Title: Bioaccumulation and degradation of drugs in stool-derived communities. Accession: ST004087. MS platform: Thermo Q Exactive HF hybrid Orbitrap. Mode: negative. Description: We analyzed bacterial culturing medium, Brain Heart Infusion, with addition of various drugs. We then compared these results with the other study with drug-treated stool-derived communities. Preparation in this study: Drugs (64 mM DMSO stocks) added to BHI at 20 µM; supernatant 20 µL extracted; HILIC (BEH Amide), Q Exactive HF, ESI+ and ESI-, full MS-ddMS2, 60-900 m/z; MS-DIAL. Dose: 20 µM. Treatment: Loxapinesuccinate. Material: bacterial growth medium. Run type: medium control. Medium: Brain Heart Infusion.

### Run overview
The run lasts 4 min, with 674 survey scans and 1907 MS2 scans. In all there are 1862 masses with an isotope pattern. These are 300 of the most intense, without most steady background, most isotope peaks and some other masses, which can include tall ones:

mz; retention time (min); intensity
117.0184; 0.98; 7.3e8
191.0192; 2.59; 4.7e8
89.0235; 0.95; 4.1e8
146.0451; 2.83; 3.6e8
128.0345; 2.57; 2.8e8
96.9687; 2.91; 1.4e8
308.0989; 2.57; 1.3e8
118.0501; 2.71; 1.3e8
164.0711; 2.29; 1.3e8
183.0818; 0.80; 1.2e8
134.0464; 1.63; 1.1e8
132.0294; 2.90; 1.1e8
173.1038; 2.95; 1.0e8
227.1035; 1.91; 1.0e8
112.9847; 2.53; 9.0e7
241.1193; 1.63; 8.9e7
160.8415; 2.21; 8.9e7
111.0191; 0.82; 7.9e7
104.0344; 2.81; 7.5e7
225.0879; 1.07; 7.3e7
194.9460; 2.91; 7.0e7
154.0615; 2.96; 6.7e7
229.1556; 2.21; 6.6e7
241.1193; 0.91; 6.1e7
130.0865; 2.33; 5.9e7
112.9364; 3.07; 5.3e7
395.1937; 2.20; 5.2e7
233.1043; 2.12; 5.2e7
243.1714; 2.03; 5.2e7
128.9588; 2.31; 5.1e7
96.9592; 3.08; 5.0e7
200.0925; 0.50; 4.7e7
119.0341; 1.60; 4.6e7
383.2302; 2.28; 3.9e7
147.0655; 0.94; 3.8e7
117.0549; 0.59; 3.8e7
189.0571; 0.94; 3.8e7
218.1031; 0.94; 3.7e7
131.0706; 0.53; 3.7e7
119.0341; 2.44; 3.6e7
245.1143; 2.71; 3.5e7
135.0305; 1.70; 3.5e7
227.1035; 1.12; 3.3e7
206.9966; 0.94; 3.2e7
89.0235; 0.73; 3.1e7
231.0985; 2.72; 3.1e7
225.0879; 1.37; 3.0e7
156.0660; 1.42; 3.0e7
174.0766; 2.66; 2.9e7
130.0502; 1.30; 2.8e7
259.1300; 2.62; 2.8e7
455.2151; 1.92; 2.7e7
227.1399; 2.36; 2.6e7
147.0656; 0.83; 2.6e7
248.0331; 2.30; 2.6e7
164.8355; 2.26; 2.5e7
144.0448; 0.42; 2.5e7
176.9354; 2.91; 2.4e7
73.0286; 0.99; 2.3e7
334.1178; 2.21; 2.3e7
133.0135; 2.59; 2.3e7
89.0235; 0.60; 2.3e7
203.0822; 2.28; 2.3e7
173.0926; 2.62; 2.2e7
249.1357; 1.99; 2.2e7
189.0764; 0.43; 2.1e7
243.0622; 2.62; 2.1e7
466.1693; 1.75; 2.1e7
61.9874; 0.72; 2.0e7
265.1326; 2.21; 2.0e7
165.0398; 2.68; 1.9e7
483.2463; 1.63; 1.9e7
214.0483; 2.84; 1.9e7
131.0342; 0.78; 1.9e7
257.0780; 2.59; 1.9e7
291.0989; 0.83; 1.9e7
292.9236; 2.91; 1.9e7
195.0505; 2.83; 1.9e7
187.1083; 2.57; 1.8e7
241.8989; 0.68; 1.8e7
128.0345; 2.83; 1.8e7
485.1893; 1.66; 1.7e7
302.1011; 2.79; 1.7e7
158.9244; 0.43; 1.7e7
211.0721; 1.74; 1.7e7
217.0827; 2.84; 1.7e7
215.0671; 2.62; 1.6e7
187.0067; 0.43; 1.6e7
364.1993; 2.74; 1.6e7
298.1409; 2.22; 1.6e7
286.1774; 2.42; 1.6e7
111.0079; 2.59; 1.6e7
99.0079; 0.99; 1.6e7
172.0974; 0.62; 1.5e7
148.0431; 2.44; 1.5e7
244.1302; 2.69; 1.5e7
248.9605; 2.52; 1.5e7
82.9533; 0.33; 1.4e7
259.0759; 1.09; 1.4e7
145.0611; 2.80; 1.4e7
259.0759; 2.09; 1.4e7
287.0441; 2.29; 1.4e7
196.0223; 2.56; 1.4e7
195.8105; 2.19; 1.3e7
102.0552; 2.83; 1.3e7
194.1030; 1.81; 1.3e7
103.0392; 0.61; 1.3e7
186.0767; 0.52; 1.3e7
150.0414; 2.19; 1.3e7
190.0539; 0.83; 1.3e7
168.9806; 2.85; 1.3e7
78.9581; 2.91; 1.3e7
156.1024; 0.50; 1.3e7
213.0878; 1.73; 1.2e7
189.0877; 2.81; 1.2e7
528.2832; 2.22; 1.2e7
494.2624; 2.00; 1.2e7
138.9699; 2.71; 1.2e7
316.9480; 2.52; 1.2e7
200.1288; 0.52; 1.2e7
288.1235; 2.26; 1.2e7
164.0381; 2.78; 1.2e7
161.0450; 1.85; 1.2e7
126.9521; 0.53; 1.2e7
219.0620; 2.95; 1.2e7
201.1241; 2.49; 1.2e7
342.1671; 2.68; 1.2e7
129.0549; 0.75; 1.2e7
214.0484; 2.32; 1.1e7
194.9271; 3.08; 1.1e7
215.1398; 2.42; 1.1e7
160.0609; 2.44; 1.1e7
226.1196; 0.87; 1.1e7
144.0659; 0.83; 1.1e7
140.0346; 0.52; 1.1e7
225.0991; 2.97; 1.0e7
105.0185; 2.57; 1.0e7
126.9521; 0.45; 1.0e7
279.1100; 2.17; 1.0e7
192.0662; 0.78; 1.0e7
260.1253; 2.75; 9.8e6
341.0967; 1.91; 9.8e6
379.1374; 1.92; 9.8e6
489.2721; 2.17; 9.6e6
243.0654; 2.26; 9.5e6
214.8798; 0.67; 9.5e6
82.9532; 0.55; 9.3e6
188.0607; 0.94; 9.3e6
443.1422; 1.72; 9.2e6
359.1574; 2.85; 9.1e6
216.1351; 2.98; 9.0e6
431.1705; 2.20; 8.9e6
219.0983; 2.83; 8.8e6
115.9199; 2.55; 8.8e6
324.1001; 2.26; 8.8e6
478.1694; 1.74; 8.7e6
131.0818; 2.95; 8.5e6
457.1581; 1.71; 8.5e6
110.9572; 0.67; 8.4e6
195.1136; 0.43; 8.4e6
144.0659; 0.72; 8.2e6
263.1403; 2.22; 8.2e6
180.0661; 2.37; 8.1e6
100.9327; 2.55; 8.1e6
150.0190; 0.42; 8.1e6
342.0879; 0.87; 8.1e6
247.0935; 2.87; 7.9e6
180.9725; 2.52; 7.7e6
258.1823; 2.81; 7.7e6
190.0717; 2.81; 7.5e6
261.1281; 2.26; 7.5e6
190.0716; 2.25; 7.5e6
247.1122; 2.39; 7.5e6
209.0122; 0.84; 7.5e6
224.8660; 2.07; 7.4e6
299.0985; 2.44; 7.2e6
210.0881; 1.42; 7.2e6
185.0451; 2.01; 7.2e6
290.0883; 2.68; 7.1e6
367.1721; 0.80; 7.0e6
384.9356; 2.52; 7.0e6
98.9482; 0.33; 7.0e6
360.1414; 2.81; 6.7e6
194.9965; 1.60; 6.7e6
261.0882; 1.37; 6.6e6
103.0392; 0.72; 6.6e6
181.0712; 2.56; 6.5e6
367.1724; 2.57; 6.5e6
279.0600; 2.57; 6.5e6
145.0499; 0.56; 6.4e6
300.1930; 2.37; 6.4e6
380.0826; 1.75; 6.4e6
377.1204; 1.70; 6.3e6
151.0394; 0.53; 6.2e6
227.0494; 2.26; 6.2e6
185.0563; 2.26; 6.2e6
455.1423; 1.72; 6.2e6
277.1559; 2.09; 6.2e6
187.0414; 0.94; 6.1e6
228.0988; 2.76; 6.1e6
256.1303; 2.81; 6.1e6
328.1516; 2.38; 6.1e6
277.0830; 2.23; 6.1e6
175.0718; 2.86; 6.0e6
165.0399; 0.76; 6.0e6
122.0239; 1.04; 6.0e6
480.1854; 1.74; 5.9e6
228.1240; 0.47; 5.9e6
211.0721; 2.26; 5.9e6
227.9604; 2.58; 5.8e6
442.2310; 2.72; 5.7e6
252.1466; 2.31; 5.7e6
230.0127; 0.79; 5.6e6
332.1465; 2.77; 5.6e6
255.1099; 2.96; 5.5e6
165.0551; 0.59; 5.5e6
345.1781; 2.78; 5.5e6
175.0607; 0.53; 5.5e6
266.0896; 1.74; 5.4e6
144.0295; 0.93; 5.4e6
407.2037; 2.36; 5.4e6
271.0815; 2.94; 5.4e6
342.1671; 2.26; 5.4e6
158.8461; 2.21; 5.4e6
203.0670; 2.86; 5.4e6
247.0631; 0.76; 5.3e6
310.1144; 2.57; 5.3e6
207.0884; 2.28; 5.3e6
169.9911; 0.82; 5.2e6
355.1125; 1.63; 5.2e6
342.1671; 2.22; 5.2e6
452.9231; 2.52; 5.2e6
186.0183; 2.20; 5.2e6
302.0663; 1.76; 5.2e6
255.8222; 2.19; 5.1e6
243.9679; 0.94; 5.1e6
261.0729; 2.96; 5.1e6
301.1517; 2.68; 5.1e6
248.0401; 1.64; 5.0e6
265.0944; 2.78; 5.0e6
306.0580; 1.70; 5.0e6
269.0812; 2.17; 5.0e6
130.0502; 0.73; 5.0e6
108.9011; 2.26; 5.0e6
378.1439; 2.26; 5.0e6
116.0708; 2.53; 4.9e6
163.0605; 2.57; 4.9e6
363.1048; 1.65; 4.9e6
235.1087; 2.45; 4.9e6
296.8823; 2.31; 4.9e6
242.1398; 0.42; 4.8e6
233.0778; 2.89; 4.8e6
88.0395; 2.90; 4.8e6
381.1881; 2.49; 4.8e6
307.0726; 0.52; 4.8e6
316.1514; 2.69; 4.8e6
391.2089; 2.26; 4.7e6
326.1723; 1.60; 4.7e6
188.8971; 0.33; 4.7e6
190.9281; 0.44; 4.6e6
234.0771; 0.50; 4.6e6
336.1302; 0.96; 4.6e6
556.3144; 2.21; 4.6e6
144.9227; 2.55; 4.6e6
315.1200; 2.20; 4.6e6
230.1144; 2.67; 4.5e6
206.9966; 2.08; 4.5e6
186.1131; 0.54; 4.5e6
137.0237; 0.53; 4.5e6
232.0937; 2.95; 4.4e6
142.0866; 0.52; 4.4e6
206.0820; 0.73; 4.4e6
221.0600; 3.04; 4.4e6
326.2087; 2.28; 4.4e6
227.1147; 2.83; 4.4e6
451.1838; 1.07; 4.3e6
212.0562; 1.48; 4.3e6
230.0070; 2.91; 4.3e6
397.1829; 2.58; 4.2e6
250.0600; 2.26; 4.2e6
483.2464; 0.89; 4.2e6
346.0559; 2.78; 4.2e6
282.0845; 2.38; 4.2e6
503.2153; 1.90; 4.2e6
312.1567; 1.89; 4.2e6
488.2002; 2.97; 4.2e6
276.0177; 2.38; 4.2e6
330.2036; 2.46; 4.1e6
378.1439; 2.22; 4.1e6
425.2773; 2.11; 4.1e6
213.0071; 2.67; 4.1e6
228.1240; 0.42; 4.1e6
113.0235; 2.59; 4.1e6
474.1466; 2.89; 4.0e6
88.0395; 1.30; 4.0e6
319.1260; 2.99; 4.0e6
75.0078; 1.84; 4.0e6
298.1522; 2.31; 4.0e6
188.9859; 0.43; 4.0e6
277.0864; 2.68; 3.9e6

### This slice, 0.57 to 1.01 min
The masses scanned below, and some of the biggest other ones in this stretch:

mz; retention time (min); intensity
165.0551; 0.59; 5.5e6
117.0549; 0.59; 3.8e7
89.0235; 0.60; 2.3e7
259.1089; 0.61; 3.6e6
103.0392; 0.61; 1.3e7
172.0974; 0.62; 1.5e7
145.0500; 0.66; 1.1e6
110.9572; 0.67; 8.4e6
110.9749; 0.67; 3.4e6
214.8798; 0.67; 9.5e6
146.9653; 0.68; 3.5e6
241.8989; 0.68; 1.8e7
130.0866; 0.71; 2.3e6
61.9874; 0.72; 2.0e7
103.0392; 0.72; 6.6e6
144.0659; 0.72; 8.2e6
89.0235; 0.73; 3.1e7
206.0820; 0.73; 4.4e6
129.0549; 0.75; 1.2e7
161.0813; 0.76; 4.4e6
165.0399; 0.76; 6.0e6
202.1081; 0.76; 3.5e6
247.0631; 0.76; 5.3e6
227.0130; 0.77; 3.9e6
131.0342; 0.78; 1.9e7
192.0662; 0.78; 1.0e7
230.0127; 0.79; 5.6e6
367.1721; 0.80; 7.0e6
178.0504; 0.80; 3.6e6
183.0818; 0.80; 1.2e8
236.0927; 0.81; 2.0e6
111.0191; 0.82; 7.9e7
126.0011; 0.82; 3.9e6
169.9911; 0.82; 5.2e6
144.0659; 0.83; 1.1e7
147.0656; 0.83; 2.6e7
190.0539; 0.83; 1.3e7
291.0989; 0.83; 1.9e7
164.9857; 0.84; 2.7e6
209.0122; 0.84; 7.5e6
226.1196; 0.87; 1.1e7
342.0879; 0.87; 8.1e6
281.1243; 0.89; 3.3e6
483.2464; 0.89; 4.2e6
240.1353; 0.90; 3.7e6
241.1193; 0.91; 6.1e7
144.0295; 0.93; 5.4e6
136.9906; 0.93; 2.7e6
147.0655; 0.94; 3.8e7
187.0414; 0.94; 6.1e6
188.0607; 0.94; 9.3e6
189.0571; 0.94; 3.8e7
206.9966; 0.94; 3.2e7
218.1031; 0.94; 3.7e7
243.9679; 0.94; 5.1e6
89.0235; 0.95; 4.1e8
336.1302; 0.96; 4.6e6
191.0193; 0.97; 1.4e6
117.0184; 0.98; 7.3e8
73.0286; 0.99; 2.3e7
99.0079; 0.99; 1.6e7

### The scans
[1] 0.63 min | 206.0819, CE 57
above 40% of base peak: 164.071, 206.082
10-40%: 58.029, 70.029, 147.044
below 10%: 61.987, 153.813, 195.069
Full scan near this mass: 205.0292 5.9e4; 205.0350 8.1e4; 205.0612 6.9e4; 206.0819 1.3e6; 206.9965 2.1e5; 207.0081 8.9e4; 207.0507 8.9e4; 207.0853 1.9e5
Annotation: Assigned product ions: 164.071 C9H10NO2-, 147.044 C9H7O2-, 58.029 C2H4NO-. Ion formula C11H12NO3-; adduct and structure open. Confidence 1.00. Class: Carboxylic acids and derivatives.

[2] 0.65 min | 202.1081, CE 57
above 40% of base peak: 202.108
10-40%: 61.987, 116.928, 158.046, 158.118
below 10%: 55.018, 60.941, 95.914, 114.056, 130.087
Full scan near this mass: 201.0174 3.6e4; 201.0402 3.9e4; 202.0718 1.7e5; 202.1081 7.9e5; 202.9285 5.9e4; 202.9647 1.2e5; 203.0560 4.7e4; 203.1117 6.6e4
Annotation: Fragment formulas: 158.118 C8H16NO2-, 158.046 C6H8NO4-, 130.087 C6H12NO2-. Ion formula C9H16NO4-; adduct and structure open. Confidence 1.00. Class: Carboxylic acids and derivatives.

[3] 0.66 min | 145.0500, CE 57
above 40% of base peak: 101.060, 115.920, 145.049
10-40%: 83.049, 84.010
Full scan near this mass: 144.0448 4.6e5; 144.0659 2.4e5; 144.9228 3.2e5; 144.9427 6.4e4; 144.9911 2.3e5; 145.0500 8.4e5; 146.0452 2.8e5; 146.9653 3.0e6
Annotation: Fragments: 101.060 C5H9O2-, 83.049 C5H7O-. Ion formula C6H9O4-; adduct and structure open. Confidence 1.00. Class: Fatty Acyls.

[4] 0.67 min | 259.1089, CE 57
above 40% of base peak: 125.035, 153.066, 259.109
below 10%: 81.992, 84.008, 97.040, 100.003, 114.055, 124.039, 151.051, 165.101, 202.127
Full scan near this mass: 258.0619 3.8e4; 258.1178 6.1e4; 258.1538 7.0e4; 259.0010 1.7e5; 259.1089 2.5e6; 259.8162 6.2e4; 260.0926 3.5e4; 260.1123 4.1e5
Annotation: Fragment formulas: 153.066 C7H9N2O2-, 125.035 C5H5N2O2-, 124.039 C6H6NO2-, 97.040 C4H5N2O-, 84.008 C3H2NO2-. Tentative: cyclo(tyrosyl-prolyl) (C14H16N2O3, [M-H]-), c1cc(O)ccc1CC1N=C(O)C2CCCN2C1=O, or a close isomer. Belongs to Carboxylic acids and derivatives.

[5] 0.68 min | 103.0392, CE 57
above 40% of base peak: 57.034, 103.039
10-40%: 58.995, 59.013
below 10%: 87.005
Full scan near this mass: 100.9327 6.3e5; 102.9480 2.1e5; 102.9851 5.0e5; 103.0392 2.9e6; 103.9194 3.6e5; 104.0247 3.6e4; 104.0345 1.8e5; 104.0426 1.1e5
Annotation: Peaks explained: 59.013 C2H3O2-, 57.034 C3H5O-. Ion formula C4H7O3-; adduct and structure open. Confidence 0.99.

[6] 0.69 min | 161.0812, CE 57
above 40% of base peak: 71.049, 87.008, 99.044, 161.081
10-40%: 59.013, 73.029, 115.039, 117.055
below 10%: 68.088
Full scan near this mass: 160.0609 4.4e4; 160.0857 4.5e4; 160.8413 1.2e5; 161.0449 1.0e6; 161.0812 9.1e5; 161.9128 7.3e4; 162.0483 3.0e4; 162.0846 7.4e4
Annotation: Assigned ions: 99.044 C5H7O2-, 87.008 C3H3O3-, 71.049 C4H7O-, 59.013 C2H3O2-. Ion formula C7H13O4-; adduct and structure open. Confidence 0.97.
Possible structures (probability): Mycarose, CC(O)C(O)C(C)(O)CC=O as [M-H]- (4%); 3-hydroxy-2,2-dimethylbutanal, CC(O)C(C)(C)C=O as [M+HCOO]- (4%); 2-but-1-enoxyethanol, CCC=COCCO as [M+HCOO]- (3%); something else (89%)

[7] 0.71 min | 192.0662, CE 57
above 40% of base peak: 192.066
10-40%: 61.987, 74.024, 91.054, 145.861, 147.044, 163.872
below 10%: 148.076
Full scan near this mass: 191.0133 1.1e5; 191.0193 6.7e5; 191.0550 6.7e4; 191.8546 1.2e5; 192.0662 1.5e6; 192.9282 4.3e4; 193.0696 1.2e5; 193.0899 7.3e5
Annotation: Ion formula C10H10NO3-; adduct and structure open. Confidence 0.99. Class: Carboxylic acids and derivatives.

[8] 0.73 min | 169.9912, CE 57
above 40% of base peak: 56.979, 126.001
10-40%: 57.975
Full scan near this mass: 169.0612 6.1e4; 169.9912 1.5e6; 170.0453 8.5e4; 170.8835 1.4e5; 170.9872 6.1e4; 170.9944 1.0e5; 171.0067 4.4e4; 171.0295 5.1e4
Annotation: Peaks explained: 126.001 C5H4NOS-, 56.979 C2HS-. Likely formula C6H5NO3S ([M-H]-, ion C6H4NO3S-). Confidence 0.99.
Possible structures for C6H5NO3S [M-H]- (probability): 2-acetyl-1,3-thiazole-4-carboxylic acid, CC(=O)c1nc(C(=O)O)cs1 (23%); 5-acetyl-1,3-thiazole-2-carboxylic acid, CC(=O)c1cnc(C(=O)O)s1 (4%); 2-acetyl-1,3-thiazole-5-carboxylic acid, CC(=O)c1ncc(C(=O)O)s1 (3%); something else (70%)

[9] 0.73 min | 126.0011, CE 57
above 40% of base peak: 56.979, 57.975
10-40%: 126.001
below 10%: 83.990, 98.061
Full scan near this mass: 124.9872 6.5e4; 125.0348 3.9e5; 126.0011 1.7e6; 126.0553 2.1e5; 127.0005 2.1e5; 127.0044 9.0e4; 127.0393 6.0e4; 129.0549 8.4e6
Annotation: Elutes with scan 8, whose fragments include this mass, so it may be a piece broken off in the ion source. Going by this scan only: Peaks explained: 83.990 C3H2NS-, 57.975 CNS-, 56.979 C2HS-. Likely formula C5H5NOS ([M-H]-, ion C5H4NOS-). Confidence 0.99.
Possible structures for C5H5NOS [M-H]- (probability): 2-sulfanyl-1H-pyridin-4-one, O=c1cc[nH]c(S)c1 (11%); 2-Acetylthiazole, CC(=O)c1nccs1 (4%); something else (85%)

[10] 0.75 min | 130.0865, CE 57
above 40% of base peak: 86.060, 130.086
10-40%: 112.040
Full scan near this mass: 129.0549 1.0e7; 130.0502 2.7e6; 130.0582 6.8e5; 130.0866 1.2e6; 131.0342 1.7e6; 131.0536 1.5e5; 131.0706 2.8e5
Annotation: Likely formula C6H13NO2 ([M-H]-, ion C6H12NO2-). Confidence 0.94.
Possible structures for C6H13NO2 [M-H]- (probability): Leucine, CC(C)CC(N)C(=O)O (6%); Isoleucine, CCC(C)C(N)C(=O)O (4%); something else (90%)

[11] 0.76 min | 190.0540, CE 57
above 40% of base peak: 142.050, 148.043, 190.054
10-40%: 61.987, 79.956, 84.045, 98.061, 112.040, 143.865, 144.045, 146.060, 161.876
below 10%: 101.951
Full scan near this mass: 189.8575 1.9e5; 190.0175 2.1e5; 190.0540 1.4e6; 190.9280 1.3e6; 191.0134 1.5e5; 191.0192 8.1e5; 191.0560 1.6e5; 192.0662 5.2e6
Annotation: Formula C7H13NO3S, ion [M-H]-. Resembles N-acetyl-dl-methionine (CSCCC(N=C(C)O)C(=O)O) but not peak for peak; possibly an isomer. (Organic acids and derivatives > Carboxylic acids and derivatives)

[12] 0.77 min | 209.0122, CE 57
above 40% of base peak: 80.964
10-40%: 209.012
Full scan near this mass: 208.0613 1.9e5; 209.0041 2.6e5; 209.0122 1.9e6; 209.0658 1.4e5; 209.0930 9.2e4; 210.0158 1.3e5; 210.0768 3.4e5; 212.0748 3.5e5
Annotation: Likely formula C6H10O6S ([M-H]-, ion C6H9O6S-). Confidence 0.99.

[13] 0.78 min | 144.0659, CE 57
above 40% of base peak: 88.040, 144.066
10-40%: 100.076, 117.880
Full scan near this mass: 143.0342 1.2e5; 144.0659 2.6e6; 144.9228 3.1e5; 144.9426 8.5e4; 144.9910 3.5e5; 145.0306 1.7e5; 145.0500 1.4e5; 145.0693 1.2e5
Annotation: Fragments: 100.076 C5H10NO-, 88.040 C3H6NO2-. Likely formula C6H11NO3 ([M-H]-, ion C6H10NO3-). Confidence 0.94.

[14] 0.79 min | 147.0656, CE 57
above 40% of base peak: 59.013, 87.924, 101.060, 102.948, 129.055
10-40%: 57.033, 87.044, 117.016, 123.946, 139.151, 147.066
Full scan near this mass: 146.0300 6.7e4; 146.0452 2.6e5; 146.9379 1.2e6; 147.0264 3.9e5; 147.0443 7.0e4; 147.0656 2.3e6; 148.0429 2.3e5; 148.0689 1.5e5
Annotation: Ion formula C6H11O4-; adduct and structure open. Confidence 0.99.

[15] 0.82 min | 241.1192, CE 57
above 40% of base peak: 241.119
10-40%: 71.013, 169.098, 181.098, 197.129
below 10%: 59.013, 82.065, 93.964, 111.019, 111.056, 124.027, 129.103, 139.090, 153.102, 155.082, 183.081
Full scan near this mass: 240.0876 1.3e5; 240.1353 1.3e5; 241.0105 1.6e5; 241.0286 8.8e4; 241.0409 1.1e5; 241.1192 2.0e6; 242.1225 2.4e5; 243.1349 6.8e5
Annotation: Fragments: 197.129 C10H17N2O2-, 181.098 C9H13N2O2-. Ion formula C11H17N2O4-; adduct and structure open. Confidence 1.00.

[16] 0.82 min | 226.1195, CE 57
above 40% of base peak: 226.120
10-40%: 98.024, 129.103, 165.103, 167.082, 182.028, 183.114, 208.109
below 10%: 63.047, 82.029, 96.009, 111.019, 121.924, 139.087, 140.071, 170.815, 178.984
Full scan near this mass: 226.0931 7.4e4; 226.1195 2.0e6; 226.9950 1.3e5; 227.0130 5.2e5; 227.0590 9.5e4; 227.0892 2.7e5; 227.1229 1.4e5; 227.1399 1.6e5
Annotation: Likely formula C10H17N3O3 ([M-H]-, ion C10H16N3O3-). Confidence 0.96. Class: Carboxylic acids and derivatives.
Possible structures for C10H17N3O3 [M-H]- (probability): CC(C)CC1NC(=O)C(CC(N)=O)NC1=O (44%); Cordycedipeptide A, CCC(C)C1NC(=O)C(CC(N)=O)NC1=O (21%); something else (35%)

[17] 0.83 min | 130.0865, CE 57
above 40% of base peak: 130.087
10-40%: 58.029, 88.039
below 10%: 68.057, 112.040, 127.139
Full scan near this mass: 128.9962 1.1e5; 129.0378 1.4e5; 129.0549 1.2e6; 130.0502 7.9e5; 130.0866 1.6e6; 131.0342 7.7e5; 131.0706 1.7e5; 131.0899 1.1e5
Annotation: Fragment formulas: 88.039 C3H6NO2-, 58.029 C2H4NO-. Ion formula C6H12NO2-; adduct and structure open. Confidence 0.94.

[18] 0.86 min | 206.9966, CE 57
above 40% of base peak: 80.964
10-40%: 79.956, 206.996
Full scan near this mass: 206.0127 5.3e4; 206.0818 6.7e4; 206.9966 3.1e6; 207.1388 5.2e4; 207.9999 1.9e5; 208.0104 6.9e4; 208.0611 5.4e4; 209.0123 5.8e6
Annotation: Likely formula C6H8O6S ([M-H]-, ion C6H7O6S-). Confidence 0.99.
Possible structures for C6H8O6S [M-H]- (probability): hydroxy-[5-(hydroxymethyl)furan-2-yl]methanesulfonic acid, O=S(=O)(O)C(O)c1ccc(CO)o1 (31%); 2-(2,5-dioxooxolan-3-yl)ethanesulfonic acid, O=C1CC(CCS(=O)(=O)O)C(=O)O1 (5%); (4-methyl-2,5-dioxooxolan-3-yl)methanesulfonic acid, CC1C(=O)OC(=O)C1CS(=O)(=O)O (5%); 4.5-Dimethyl-3-hydroxy-2,5-dihydrofuran-2-one sulfate, CC1=C(OS(=O)(=O)O)C(=O)OC1C (3%); something else (56%)

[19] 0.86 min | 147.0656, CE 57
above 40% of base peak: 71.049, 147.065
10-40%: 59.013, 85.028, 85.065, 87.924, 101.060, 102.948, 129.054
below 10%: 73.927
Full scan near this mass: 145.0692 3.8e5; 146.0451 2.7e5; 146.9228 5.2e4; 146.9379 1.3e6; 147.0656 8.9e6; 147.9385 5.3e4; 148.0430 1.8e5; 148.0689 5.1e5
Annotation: Ion formula C6H11O4-; adduct and structure open. Confidence 1.00.

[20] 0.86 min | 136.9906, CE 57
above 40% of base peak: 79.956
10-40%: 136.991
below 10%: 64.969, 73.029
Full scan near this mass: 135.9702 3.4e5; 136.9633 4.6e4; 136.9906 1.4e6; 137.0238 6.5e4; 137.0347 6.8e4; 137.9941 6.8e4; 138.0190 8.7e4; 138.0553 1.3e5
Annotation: Assigned product ions: 73.029 C3H5O2-, 64.969 HO2S-. Likely formula C3H6O4S ([M-H]-, ion C3H5O4S-). Confidence 0.99.
Possible structures for C3H6O4S [M-H]- (probability): 2-oxopropane-1-sulfonic acid, CC(=O)CS(=O)(=O)O (12%); oxiran-2-ylmethanesulfonic acid, O=S(=O)(O)CC1CO1 (4%); something else (84%)

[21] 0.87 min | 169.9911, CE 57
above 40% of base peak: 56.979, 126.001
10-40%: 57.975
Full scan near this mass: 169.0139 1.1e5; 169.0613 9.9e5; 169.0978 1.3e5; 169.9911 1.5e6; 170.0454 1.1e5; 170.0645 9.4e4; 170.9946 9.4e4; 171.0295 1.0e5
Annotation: Peaks explained: 126.001 C5H4NOS-, 56.979 C2HS-. Likely formula C6H5NO3S ([M-H]-, ion C6H4NO3S-). Confidence 0.99.
Possible structures for C6H5NO3S [M-H]- (probability): 2-acetyl-1,3-thiazole-4-carboxylic acid, CC(=O)c1nc(C(=O)O)cs1 (23%); 5-acetyl-1,3-thiazole-2-carboxylic acid, CC(=O)c1cnc(C(=O)O)s1 (4%); 2-acetyl-1,3-thiazole-5-carboxylic acid, CC(=O)c1ncc(C(=O)O)s1 (3%); something else (70%)

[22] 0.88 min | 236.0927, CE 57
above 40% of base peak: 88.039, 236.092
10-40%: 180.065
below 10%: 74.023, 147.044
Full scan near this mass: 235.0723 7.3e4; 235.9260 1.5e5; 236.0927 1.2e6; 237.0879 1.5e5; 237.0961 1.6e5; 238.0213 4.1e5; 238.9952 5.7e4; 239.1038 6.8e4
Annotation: Peaks explained: 180.065 C9H10NO3-, 147.044 C9H7O2-, 88.039 C3H6NO2-. Likely formula C12H15NO4 ([M-H]-, ion C12H14NO4-). Confidence 0.99. Class: Carboxylic acids and derivatives.

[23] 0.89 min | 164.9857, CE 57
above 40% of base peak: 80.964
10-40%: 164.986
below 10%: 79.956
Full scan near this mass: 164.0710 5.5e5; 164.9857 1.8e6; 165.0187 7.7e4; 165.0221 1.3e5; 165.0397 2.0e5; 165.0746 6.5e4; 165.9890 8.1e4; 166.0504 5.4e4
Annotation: Likely formula C4H6O5S ([M-H]-, ion C4H5O5S-). Confidence 0.99.
Possible structures for C4H6O5S [M-H]- (probability): 5-oxooxolane-3-sulfonic acid, O=C1CC(S(=O)(=O)O)CO1 (20%); 5-oxooxolane-2-sulfonic acid, O=C1CCC(S(=O)(=O)O)O1 (10%); 2-oxooxolane-3-sulfonic acid, O=C1OCCC1S(=O)(=O)O (4%); something else (66%)

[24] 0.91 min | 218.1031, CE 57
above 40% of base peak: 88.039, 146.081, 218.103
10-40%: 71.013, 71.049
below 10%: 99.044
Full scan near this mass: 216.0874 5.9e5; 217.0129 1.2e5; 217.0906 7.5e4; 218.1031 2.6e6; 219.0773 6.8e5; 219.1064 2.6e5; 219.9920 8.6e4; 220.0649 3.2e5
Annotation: Assigned ions: 146.081 C6H12NO3-, 88.039 C3H6NO2-, 71.049 C4H7O-. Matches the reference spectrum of pantothenic acid. Formula C9H17NO5, ion [M-H]-, structure CC(C)(CO)C(O)C(=O)NCCC(=O)O. Belongs to Organic oxygen compounds / Organooxygen compounds.

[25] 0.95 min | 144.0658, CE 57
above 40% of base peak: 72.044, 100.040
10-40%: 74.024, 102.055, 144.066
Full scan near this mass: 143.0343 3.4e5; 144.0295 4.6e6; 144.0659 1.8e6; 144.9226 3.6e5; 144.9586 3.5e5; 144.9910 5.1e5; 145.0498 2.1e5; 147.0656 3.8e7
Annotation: Fragment formulas: 102.055 C4H8NO2-, 100.040 C4H6NO2-, 74.024 C2H4NO2-, 72.044 C3H6NO-. Likely formula C6H11NO3 ([M-H]-, ion C6H10NO3-). Confidence 0.98. Class: Carboxylic acids and derivatives.

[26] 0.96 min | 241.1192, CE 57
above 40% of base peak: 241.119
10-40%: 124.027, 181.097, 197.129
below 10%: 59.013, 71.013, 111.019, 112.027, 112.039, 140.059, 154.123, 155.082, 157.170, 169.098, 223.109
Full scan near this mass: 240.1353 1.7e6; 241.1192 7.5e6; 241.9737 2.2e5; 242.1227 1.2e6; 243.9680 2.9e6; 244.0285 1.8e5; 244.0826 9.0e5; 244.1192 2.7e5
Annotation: Peaks explained: 197.129 C10H17N2O2-, 181.097 C9H13N2O2-. Ion formula C11H17N2O4-; adduct and structure open. Confidence 1.00.

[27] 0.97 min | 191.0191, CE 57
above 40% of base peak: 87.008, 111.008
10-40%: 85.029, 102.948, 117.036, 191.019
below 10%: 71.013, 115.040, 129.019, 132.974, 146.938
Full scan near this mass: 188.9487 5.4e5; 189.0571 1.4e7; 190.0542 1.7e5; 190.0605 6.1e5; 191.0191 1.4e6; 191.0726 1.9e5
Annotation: Fragment formulas: 129.019 C5H5O4-, 111.008 C5H3O3-, 87.008 C3H3O3-, 85.029 C4H5O2-. [M-H]- of Citric acid (C6H8O7); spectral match. O=C(O)CC(O)(CC(=O)O)C(=O)O. Compound class: Organic acids and derivatives > Carboxylic acids and derivatives.

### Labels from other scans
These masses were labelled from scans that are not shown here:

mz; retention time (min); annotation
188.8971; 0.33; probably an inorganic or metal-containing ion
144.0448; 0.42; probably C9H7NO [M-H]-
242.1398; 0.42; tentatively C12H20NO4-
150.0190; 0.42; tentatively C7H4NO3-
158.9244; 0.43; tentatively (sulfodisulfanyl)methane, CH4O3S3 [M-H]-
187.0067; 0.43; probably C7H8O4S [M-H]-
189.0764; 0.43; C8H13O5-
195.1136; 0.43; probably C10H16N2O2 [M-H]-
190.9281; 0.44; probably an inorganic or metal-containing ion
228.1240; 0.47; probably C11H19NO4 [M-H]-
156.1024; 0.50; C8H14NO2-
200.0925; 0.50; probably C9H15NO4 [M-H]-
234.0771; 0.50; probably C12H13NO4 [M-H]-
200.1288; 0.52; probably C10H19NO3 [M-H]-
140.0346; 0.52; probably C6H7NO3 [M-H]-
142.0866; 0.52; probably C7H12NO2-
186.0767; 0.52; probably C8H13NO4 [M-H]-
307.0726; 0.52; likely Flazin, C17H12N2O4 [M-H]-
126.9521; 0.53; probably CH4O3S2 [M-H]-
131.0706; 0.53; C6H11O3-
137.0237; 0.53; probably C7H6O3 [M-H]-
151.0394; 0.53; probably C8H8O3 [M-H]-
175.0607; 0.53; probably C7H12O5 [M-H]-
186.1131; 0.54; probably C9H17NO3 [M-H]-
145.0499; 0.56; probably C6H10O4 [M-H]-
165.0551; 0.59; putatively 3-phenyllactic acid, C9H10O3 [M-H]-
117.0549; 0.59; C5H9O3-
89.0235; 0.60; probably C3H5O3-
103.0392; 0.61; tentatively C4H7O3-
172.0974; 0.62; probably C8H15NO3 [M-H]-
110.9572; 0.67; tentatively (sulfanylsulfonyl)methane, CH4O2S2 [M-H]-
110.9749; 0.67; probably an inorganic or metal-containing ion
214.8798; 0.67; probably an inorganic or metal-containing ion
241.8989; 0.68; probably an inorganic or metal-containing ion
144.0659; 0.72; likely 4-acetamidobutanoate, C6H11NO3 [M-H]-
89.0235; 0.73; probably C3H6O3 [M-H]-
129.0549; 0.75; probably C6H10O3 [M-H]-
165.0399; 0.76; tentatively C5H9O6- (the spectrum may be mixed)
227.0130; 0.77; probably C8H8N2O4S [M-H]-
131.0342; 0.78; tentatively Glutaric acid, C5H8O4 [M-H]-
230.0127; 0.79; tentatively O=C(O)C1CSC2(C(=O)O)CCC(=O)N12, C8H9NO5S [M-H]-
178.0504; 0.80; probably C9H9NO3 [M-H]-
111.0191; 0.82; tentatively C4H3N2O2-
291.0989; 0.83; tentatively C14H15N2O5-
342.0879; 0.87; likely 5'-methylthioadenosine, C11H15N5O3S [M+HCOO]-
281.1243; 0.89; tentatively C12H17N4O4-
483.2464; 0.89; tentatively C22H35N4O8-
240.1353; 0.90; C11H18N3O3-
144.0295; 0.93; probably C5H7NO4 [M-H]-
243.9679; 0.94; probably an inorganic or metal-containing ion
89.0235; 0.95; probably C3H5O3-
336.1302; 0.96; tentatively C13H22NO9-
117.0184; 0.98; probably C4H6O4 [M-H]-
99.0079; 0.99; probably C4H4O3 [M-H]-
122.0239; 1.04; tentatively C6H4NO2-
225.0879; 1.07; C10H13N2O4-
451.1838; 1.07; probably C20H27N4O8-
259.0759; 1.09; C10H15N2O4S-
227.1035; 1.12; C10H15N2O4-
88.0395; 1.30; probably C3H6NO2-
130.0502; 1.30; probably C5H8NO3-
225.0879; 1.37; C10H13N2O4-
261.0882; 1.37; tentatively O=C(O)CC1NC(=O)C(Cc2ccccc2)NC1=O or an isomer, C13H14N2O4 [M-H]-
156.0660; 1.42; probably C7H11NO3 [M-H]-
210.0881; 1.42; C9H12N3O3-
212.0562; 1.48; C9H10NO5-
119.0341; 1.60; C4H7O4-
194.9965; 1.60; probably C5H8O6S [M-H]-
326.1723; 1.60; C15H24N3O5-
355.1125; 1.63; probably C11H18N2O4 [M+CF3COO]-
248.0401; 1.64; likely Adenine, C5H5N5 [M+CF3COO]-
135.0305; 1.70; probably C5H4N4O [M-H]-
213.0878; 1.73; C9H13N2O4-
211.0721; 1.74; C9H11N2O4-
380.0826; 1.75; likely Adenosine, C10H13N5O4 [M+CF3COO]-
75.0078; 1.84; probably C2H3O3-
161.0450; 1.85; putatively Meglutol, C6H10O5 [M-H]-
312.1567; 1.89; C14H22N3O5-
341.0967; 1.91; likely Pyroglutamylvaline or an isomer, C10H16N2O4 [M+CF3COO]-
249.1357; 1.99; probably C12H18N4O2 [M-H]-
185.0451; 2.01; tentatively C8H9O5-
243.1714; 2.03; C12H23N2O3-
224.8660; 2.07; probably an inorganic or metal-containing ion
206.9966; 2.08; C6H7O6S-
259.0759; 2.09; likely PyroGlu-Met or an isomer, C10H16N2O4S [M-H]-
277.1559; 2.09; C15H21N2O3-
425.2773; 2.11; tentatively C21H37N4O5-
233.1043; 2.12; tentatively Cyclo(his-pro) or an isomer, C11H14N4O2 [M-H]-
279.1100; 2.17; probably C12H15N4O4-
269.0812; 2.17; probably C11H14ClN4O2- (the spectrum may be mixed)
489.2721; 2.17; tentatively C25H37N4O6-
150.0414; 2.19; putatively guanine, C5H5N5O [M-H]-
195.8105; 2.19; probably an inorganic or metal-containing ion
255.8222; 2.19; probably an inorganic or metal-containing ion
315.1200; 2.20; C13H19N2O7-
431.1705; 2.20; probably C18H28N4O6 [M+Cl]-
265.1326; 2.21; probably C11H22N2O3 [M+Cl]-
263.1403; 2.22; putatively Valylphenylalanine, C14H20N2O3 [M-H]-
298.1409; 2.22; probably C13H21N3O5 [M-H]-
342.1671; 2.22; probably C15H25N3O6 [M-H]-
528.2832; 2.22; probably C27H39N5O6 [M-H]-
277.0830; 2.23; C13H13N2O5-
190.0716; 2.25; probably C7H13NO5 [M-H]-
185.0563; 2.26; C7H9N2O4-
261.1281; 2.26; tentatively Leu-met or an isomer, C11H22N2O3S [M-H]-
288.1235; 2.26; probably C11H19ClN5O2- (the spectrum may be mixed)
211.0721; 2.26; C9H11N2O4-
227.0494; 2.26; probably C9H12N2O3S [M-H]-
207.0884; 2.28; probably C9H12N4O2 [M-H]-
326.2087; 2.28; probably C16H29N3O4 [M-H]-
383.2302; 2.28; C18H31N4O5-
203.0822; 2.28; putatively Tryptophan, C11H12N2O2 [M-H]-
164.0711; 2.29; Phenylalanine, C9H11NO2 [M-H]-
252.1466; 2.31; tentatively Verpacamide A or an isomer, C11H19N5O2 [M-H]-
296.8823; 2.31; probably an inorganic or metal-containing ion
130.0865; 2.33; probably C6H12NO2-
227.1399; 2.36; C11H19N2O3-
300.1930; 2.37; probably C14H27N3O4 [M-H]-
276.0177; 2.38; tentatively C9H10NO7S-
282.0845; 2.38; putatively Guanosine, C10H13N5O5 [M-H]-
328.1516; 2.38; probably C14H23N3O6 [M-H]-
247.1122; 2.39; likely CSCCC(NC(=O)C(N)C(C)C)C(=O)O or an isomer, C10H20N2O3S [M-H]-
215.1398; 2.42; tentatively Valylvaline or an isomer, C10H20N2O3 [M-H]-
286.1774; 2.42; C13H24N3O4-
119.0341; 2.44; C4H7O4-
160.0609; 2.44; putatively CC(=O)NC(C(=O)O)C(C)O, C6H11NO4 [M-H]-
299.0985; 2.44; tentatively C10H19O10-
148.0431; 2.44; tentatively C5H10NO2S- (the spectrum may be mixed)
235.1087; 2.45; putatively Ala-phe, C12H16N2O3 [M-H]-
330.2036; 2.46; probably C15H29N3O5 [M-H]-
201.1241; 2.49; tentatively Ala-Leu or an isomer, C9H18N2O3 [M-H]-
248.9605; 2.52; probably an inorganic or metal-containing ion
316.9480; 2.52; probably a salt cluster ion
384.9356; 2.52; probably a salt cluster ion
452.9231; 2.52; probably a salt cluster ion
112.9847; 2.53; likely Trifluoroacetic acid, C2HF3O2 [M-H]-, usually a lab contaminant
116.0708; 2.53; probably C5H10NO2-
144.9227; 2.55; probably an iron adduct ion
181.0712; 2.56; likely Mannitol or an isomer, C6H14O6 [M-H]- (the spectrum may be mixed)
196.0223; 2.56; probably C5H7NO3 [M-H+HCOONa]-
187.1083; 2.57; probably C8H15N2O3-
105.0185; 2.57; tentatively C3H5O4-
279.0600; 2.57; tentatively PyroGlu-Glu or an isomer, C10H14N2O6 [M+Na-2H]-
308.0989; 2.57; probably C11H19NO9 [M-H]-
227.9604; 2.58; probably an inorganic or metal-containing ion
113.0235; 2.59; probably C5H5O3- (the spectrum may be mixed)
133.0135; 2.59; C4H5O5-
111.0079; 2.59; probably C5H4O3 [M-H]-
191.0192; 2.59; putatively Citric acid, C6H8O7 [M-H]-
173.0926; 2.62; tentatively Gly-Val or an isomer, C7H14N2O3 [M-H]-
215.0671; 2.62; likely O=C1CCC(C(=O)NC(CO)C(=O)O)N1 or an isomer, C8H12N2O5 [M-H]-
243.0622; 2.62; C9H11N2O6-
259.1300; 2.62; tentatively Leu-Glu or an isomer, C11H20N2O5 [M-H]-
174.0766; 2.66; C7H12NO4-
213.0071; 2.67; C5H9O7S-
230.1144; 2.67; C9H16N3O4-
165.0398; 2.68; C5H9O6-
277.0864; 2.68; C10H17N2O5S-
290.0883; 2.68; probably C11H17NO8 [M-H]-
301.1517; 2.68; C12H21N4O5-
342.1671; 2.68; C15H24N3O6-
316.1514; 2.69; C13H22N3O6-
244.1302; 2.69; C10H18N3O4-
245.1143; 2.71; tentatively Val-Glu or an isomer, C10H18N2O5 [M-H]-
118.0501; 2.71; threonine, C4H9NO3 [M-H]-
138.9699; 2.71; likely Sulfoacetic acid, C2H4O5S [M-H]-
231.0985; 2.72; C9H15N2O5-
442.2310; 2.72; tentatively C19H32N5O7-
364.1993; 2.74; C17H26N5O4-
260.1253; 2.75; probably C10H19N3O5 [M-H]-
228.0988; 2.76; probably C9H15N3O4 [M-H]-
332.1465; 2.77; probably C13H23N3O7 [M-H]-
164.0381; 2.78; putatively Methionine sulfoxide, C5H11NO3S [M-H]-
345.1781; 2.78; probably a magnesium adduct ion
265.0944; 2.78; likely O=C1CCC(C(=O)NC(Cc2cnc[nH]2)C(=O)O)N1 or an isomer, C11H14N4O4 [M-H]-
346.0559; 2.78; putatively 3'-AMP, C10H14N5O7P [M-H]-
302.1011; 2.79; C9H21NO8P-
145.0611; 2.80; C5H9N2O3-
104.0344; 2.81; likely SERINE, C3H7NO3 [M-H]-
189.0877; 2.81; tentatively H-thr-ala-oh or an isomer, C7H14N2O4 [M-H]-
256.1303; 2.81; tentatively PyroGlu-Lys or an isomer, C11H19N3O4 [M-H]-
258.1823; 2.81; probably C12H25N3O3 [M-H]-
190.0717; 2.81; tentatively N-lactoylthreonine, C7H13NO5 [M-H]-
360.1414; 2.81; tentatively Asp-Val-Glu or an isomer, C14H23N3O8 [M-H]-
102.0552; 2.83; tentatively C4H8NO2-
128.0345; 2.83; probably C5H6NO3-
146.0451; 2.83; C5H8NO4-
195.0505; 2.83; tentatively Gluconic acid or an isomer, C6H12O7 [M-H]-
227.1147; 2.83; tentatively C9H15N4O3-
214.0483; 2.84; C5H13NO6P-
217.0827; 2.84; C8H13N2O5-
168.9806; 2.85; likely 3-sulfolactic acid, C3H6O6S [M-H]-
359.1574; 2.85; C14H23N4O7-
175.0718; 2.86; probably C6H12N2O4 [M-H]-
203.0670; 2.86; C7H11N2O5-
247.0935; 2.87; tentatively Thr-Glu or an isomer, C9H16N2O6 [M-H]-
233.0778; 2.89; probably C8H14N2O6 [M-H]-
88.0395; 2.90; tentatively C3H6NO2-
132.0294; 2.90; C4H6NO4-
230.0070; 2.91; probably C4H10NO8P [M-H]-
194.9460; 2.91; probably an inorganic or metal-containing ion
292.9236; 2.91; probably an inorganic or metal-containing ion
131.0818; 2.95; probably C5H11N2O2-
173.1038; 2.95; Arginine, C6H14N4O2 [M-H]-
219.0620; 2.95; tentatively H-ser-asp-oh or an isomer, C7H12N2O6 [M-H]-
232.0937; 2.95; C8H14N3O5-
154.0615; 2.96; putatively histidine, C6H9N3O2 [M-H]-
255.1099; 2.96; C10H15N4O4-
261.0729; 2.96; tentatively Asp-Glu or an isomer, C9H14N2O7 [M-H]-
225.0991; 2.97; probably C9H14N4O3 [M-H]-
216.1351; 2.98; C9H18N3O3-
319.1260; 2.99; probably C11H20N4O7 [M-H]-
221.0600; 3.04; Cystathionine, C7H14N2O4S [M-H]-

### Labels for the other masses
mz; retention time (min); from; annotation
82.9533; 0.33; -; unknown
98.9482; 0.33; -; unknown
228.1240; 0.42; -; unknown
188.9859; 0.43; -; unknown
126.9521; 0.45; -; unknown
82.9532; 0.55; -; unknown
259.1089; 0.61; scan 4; tentatively cyclo(tyrosyl-prolyl) or an isomer, C14H16N2O3 [M-H]-
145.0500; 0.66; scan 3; C6H9O4-
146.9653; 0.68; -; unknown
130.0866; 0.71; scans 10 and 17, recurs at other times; probably C6H13NO2 [M-H]- (perhaps background, or a peak's tail)
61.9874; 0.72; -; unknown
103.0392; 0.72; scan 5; C4H7O3-
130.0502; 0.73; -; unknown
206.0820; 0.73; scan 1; C11H12NO3-
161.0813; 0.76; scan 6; C7H13O4-
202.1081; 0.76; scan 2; C9H16NO4-
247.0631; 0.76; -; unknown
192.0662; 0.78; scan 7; C10H10NO3-
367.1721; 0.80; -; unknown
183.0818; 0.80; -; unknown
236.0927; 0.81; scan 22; probably C12H15NO4 [M-H]-
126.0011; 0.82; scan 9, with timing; C5H4NOS-, probably an in-source fragment of the molecule that gives 169.9911 (C6H5NO3S)
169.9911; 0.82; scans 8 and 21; probably C6H5NO3S [M-H]-
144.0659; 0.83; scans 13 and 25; probably C6H11NO3 [M-H]-
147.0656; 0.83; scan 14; C6H11O4-
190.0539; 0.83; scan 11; tentatively N-acetyl-dl-methionine or an isomer, C7H13NO3S [M-H]-
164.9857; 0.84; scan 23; probably C4H6O5S [M-H]-
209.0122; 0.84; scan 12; probably C6H10O6S [M-H]-
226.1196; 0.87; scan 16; probably C10H17N3O3 [M-H]-
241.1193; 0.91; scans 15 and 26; C11H17N2O4-
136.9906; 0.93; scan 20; probably C3H6O4S [M-H]-
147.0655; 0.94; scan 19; C6H11O4-
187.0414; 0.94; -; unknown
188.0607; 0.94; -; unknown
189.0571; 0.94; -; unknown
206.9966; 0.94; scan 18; probably C6H8O6S [M-H]-
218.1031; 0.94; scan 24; putatively pantothenic acid, C9H17NO5 [M-H]-
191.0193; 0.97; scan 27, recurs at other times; putatively Citric acid, C6H8O7 [M-H]- (perhaps background, or a peak's tail)
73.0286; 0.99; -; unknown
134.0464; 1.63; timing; probably [M-H]- of the molecule that gives 248.0401 (likely Adenine)
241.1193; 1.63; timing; probably [M-H]- of the molecule that gives 355.1125 (C11H18N2O4)
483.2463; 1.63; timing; probably [2M-H]- of the molecule that gives 355.1125 (C11H18N2O4)
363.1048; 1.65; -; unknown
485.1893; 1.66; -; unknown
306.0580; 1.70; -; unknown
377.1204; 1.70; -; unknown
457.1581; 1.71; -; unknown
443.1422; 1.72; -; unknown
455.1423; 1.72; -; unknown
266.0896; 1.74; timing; probably [M-H]- of the molecule that gives 380.0826 (likely Adenosine)
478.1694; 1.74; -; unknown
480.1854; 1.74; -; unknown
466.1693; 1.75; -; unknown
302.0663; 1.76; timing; probably [M+Cl]- of the molecule that gives 380.0826 (likely Adenosine)
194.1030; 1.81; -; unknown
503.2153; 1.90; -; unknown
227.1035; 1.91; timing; probably [M-H]- of the molecule that gives 341.0967 (likely Pyroglutamylvaline or an isomer)
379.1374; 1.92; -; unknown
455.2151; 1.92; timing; probably [2M-H]- of the molecule that gives 341.0967 (likely Pyroglutamylvaline or an isomer)
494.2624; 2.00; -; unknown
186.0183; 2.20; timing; probably [M+Cl]- of the molecule that gives 150.0414 (putatively guanine)
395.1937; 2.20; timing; probably [M-H]- of the molecule that gives 431.1705 (C18H28N4O6)
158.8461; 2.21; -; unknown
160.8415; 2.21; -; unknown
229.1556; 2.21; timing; probably [M-H]- of the molecule that gives 265.1326 (C11H22N2O3)
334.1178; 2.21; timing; probably [M+Cl]- of the molecule that gives 298.1409 (C13H21N3O5)
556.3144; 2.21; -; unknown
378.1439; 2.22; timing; probably [M+Cl]- of the molecule that gives 342.1671 (C15H25N3O6)
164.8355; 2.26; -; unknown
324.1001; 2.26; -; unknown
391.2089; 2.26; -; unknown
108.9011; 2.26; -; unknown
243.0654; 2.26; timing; probably [M+Cl]- of the molecule that gives 207.0884 (C9H12N4O2)
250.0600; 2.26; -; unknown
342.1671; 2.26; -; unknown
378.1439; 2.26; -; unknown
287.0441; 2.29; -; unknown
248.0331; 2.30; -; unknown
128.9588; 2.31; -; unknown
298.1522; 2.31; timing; probably [M+HCOO]- of the molecule that gives 252.1466 (tentatively Verpacamide A or an isomer)
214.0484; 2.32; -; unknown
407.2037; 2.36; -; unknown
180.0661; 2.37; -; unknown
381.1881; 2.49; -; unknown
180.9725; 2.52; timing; probably [M-H+HCOONa]- of the molecule that gives 112.9847 (likely Trifluoroacetic acid), usually a lab contaminant
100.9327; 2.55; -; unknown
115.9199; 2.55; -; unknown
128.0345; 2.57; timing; probably [M-H]- of the molecule that gives 196.0223 (C5H7NO3)
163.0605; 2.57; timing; probably [M-H-H2O]- of the molecule that gives 181.0712 (likely Mannitol or an isomer)
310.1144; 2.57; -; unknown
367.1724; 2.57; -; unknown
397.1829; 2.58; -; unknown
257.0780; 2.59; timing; probably [M-H]- of the molecule that gives 279.0600 (tentatively PyroGlu-Glu or an isomer)
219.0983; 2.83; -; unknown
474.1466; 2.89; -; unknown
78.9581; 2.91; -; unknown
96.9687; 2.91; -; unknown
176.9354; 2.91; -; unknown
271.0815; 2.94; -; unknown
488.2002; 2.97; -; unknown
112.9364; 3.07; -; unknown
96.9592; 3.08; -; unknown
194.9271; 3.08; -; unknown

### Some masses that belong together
- At 0.82 min, 2 masses probably come from one molecule, C6H5NO3S: 169.9911 [M-H]- and 126.0011 fragment.
- At 1.63 min, 3 masses probably come from one molecule, C11H18N2O4: 355.1125 [M+CF3COO]-, 241.1193 [M-H]- and 483.2463 [2M-H]-.
- At 1.64 min, 2 masses probably come from one molecule, likely Adenine (C5H5N5): 248.0401 [M+CF3COO]- and 134.0464 [M-H]-.
- At 1.75 min, 3 masses probably come from one molecule, likely Adenosine (C10H13N5O4): 380.0826 [M+CF3COO]-, 266.0896 [M-H]- and 302.0663 [M+Cl]-.
- At 1.91 min, 3 masses probably come from one molecule, likely Pyroglutamylvaline or an isomer (C10H16N2O4): 341.0967 [M+CF3COO]-, 227.1035 [M-H]- and 455.2151 [2M-H]-.
- At 2.19 min, 2 masses probably come from one molecule, putatively guanine (C5H5N5O): 150.0414 [M-H]- and 186.0183 [M+Cl]-.
- At 2.20 min, 2 masses probably come from one molecule, C18H28N4O6: 431.1705 [M+Cl]- and 395.1937 [M-H]-.
- At 2.21 min, 2 masses probably come from one molecule, C11H22N2O3: 265.1326 [M+Cl]- and 229.1556 [M-H]-.
- At 2.22 min, 2 masses probably come from one molecule, C13H21N3O5: 298.1409 [M-H]- and 334.1178 [M+Cl]-.
- At 2.22 min, 2 masses probably come from one molecule, C15H25N3O6: 342.1671 [M-H]- and 378.1439 [M+Cl]-.
- At 2.28 min, 2 masses probably come from one molecule, C9H12N4O2: 207.0884 [M-H]- and 243.0654 [M+Cl]-.
- At 2.31 min, 2 masses probably come from one molecule, tentatively Verpacamide A or an isomer (C11H19N5O2): 252.1466 [M-H]- and 298.1522 [M+HCOO]-.
- At 2.53 min, 2 masses probably come from one molecule, likely Trifluoroacetic acid (C2HF3O2), usually a lab contaminant: 112.9847 [M-H]- and 180.9725 [M-H+HCOONa]-.
- At 2.56 min, 2 masses probably come from one molecule, likely Mannitol or an isomer (C6H14O6): 181.0712 [M-H]- and 163.0605 [M-H-H2O]-.
- At 2.56 min, 2 masses probably come from one molecule, C5H7NO3: 196.0223 [M-H+HCOONa]- and 128.0345 [M-H]-.
- At 2.57 min, 2 masses probably come from one molecule, tentatively PyroGlu-Glu or an isomer (C10H14N2O6): 279.0600 [M+Na-2H]- and 257.0780 [M-H]-.